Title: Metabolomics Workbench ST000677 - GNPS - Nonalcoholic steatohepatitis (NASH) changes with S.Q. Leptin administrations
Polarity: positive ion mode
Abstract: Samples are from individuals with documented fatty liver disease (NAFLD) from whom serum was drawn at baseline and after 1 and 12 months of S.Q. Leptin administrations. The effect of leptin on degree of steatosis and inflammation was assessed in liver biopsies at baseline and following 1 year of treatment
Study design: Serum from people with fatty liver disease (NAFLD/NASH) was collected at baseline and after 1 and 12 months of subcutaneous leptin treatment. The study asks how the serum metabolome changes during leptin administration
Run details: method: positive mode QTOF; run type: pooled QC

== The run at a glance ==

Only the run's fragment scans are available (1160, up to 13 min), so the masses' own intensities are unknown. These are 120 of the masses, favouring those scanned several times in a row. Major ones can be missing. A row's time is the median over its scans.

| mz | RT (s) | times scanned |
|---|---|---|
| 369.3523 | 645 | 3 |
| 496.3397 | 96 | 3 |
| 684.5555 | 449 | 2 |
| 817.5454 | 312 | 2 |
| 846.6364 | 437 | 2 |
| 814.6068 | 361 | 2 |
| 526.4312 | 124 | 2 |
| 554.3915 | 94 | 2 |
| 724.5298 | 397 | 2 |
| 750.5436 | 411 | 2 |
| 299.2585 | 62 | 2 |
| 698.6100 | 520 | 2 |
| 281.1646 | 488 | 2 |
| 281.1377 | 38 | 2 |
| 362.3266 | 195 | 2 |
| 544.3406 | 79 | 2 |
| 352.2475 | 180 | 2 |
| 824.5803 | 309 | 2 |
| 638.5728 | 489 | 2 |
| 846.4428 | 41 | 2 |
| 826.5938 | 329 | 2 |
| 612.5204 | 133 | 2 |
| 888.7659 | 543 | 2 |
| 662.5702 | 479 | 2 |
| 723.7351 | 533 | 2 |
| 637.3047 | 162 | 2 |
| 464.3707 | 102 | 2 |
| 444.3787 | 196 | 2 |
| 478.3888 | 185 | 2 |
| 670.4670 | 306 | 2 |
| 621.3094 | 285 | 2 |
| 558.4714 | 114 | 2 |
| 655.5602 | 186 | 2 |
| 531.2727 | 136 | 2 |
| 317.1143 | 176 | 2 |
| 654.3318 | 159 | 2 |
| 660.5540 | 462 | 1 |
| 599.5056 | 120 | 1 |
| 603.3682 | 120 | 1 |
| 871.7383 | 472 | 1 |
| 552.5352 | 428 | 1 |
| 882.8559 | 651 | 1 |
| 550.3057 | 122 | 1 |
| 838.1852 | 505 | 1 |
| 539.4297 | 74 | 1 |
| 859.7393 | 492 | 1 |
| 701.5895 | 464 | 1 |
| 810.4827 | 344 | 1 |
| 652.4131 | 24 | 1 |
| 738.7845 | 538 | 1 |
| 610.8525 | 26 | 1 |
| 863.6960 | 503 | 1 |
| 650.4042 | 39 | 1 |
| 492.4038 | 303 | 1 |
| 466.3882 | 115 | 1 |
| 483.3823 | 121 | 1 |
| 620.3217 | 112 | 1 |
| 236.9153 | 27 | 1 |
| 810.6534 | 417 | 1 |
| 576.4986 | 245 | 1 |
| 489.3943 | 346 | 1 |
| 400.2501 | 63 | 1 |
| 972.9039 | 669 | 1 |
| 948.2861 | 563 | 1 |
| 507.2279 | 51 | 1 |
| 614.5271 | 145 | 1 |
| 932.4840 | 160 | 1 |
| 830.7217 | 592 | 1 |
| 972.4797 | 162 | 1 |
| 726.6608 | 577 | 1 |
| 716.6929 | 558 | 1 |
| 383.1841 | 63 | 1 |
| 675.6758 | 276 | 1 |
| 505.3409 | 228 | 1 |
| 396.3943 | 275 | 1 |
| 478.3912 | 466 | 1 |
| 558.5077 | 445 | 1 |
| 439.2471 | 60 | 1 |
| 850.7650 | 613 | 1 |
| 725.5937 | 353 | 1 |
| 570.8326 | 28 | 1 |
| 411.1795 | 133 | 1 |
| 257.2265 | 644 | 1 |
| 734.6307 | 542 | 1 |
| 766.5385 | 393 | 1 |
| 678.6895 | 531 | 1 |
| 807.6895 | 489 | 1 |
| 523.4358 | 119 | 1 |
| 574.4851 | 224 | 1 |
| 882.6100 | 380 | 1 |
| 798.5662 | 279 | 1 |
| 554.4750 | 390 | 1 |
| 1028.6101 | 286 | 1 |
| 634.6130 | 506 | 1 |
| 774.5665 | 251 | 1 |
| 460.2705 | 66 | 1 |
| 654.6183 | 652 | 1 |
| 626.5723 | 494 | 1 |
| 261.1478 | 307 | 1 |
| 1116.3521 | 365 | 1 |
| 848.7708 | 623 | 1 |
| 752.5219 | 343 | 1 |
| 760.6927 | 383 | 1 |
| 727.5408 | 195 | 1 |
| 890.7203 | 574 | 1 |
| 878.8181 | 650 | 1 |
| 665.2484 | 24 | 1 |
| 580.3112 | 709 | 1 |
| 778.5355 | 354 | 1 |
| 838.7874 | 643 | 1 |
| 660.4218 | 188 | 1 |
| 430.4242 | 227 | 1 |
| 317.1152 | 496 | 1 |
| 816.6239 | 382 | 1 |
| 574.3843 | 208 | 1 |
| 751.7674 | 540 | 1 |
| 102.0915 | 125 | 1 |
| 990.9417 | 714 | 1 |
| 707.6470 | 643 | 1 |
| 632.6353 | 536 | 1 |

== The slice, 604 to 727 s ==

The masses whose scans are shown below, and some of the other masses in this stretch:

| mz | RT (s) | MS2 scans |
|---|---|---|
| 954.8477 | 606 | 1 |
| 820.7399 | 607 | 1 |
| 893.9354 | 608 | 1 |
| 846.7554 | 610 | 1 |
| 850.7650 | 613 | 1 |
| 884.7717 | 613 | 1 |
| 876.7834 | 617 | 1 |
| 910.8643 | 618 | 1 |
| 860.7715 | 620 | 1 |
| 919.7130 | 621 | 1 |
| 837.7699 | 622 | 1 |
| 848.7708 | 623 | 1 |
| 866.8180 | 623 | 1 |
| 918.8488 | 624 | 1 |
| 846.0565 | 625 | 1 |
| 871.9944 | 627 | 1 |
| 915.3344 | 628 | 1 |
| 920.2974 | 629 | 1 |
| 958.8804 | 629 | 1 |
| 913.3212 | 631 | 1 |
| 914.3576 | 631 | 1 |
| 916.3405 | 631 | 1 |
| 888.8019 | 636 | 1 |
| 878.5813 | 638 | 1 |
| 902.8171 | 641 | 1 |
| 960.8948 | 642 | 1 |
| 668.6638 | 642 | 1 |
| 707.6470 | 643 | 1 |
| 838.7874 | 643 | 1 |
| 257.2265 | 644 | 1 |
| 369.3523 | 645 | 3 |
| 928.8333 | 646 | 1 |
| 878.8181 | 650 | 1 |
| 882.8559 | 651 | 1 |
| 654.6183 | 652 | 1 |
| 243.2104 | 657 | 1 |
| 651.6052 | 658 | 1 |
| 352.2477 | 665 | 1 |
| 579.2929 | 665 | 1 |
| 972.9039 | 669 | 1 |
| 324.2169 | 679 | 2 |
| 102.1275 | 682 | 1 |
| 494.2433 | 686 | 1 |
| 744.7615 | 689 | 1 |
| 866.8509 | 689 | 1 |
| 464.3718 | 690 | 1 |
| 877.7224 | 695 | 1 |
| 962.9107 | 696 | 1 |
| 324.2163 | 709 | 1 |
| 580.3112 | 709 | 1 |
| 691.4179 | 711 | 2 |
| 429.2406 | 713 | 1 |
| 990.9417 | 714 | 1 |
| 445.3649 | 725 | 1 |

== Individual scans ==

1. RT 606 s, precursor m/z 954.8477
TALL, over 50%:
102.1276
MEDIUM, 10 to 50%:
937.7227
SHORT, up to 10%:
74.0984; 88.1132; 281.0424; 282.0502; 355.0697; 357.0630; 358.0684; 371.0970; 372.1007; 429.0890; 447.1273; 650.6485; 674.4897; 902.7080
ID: Best ion formula, uncertain: C61H112NO6+. A better scan would help confirm this.

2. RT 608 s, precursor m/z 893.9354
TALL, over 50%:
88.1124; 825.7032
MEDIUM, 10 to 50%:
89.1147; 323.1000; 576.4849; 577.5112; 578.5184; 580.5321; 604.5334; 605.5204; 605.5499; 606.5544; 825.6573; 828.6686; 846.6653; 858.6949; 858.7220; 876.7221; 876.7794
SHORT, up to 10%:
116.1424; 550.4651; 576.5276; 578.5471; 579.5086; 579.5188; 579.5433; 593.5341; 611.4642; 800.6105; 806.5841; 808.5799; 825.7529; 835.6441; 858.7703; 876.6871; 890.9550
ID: Fragments with one fitting formula: 116.1424 C7H18N+, 88.1124 C5H14N+.

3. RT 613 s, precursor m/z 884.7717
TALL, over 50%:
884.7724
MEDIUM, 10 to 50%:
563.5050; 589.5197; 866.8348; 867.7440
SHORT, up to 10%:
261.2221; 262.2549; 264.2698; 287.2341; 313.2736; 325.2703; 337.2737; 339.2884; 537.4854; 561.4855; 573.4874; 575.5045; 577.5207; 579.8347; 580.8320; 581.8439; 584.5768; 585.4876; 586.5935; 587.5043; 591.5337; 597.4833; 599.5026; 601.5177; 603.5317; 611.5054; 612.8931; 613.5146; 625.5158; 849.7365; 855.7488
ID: Neutral losses: NH3 to 867.7440. The ion is C56H102NO6+. Class: Glycerolipids.

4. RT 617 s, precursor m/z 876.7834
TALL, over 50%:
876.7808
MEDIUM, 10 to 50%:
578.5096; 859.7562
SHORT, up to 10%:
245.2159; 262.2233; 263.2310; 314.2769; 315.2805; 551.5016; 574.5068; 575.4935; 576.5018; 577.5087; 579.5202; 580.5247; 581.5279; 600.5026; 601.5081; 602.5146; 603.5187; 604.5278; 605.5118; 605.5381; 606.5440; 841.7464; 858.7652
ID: Neutral losses: NH3 to 859.7562, H2O + NH3 to 841.7464.

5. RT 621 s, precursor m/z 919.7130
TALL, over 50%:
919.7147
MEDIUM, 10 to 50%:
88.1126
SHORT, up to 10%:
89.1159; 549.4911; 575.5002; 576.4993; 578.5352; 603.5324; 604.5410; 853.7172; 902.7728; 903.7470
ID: Best ion formula, uncertain: C57H100KO6+. This ion alone may not settle the call.

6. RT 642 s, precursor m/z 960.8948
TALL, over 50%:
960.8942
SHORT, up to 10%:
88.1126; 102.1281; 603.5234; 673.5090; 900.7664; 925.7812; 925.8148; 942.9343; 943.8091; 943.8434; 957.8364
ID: Fragments with one fitting formula: 102.1281 C6H16N+, 88.1126 C5H14N+.

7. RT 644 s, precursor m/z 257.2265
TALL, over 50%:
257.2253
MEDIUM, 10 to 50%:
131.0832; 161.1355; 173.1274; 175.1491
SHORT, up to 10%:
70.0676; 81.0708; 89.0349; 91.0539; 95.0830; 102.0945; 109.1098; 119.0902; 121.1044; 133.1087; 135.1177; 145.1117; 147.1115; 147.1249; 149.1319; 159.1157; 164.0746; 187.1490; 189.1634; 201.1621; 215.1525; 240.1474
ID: Best ion formula, uncertain: C19H29+. The call may need more than this one scan.

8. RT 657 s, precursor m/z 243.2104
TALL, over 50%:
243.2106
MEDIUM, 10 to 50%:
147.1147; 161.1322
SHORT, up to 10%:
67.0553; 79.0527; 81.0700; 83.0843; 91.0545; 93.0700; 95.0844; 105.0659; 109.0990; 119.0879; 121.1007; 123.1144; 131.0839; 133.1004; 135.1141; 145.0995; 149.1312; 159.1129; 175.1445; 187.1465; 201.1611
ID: Neutral losses: C4H8 to 187.1465. The ion is C18H27+. A better scan would help confirm this.

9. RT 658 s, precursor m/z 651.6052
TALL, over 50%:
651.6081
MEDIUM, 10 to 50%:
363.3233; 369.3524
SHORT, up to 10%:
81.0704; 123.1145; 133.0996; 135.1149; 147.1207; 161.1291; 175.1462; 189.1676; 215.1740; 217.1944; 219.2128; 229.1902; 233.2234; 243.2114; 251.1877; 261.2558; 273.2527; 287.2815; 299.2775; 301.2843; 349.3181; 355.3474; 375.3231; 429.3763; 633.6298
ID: Fragments with one fitting formula: 81.0704 C6H9+. Tentative formulas, best first: C45H79O2+, score 0.42.

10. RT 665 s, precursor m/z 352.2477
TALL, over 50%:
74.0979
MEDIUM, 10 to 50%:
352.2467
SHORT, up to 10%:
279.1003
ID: The ion is C20H34NO4+. A better scan would help confirm this.

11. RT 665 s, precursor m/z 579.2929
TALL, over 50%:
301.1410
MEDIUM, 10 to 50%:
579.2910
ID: Best ion formula, uncertain: C32H44NaO8+.

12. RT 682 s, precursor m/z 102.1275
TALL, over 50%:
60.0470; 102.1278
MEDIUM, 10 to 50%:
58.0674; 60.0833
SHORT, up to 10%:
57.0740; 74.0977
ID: Best ion formula, uncertain: C6H16N+. Much of the strong signal is not assigned to this ion.

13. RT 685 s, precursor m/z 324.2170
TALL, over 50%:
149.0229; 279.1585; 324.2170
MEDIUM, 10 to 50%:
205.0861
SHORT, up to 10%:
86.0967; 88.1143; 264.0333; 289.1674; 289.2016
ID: Neutral losses: C2H7N to 279.1585. Best ion formula, uncertain: C18H30NO4+. The call may need more than this one scan.
Structure candidates for C18H26O4 [M+NH4]+, most likely first: 0.28 Dipentyl phthalate, CCCCCOC(=O)c1ccccc1C(=O)OCCCCC; 0.72 not listed

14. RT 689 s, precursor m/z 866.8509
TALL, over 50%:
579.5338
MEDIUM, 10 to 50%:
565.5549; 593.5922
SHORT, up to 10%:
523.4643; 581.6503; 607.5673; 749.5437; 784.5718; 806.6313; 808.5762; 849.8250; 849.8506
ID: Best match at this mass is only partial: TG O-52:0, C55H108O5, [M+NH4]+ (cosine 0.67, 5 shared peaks).

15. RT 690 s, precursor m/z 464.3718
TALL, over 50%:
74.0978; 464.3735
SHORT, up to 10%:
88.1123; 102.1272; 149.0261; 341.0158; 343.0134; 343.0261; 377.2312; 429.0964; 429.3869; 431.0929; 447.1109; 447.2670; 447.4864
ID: Best ion formula, uncertain: C28H50NO4+. A better scan would help confirm this.

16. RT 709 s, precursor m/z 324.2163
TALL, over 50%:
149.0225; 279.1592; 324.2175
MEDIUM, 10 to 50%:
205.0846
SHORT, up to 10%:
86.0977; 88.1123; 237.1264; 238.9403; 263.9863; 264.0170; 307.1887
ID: Best ion formula, uncertain: C18H30NO4+. The call may need more than this one scan.
Structure candidates for C18H26O4 [M+NH4]+, most likely first: 0.21 Dipentyl phthalate, CCCCCOC(=O)c1ccccc1C(=O)OCCCCC; 0.79 not listed

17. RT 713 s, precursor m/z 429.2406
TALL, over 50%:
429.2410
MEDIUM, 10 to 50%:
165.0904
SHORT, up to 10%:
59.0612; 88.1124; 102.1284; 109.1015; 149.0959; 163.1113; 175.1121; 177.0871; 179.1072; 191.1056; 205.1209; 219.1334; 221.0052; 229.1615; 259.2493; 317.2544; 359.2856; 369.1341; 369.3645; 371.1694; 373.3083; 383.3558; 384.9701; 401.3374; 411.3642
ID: Fragments with one fitting formula: 149.0959 C10H13O+, 109.1015 C8H13+, 88.1124 C5H14N+.

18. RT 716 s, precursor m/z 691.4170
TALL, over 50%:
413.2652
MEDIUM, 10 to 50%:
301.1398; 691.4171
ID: Best ion formula, uncertain: C40H60NaO8+.

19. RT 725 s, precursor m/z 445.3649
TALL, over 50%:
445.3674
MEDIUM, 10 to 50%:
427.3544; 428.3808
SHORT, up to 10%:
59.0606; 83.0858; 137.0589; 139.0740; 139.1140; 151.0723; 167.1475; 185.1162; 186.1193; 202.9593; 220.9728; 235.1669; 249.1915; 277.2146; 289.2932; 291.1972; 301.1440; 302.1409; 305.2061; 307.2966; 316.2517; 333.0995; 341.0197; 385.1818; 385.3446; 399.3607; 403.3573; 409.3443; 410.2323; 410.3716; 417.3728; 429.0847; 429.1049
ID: Neutral losses: H2O to 427.3544, C2H4O2 to 385.3446. Fragments with one fitting formula: 83.0858 C6H11+, 59.0606 C2H7N2+.

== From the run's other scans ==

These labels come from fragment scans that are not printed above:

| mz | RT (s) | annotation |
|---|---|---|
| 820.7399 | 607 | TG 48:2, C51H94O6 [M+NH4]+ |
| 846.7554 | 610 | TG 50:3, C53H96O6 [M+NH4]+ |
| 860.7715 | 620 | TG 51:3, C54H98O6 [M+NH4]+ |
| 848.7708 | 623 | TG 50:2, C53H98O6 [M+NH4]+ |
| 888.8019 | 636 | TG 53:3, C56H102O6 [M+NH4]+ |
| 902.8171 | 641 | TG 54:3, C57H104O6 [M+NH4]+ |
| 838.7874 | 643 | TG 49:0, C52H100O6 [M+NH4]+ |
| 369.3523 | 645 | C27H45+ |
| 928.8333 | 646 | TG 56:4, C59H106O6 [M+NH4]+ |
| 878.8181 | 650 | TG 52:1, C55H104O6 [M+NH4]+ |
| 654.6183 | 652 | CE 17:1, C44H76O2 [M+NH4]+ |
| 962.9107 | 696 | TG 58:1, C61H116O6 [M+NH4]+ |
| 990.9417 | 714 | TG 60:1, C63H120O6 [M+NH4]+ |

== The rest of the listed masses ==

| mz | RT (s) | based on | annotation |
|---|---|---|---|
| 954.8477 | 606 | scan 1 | tentatively C61H112NO6+ |
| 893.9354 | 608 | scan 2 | unknown |
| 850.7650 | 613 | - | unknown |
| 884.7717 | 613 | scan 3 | C56H102NO6+ |
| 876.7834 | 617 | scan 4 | unknown |
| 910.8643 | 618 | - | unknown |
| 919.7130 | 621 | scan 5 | tentatively C57H100KO6+ |
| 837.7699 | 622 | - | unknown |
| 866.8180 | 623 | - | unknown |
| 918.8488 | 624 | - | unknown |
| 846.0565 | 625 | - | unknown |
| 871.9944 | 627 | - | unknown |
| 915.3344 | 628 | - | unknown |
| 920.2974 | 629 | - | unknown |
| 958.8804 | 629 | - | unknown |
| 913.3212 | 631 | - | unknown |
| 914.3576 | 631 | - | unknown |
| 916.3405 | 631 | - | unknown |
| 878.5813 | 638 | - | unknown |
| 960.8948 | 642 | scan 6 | unknown |
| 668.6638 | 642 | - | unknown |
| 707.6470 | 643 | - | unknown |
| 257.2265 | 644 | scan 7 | tentatively C19H29+ |
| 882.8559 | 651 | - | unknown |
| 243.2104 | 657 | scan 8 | probably C18H27+ |
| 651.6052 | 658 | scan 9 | unknown |
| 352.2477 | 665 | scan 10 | probably C20H34NO4+ |
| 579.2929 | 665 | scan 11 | tentatively C32H44NaO8+ |
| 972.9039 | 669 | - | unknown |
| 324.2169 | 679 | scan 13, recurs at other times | tentatively C18H30NO4+ (perhaps background, or a peak's tail) |
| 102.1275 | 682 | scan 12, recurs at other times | tentatively C6H16N+ (the spectrum may be mixed) (perhaps background, or a peak's tail) |
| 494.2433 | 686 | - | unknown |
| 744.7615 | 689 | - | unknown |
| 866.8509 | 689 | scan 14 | unknown |
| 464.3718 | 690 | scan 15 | tentatively C28H50NO4+ |
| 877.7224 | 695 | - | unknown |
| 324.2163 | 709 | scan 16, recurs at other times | tentatively C18H30NO4+ (perhaps background, or a peak's tail) |
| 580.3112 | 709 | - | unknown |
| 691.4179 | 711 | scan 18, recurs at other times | tentatively C40H60NaO8+ (perhaps background, or a peak's tail) |
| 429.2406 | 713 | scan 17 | unknown |
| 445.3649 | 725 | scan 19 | unknown |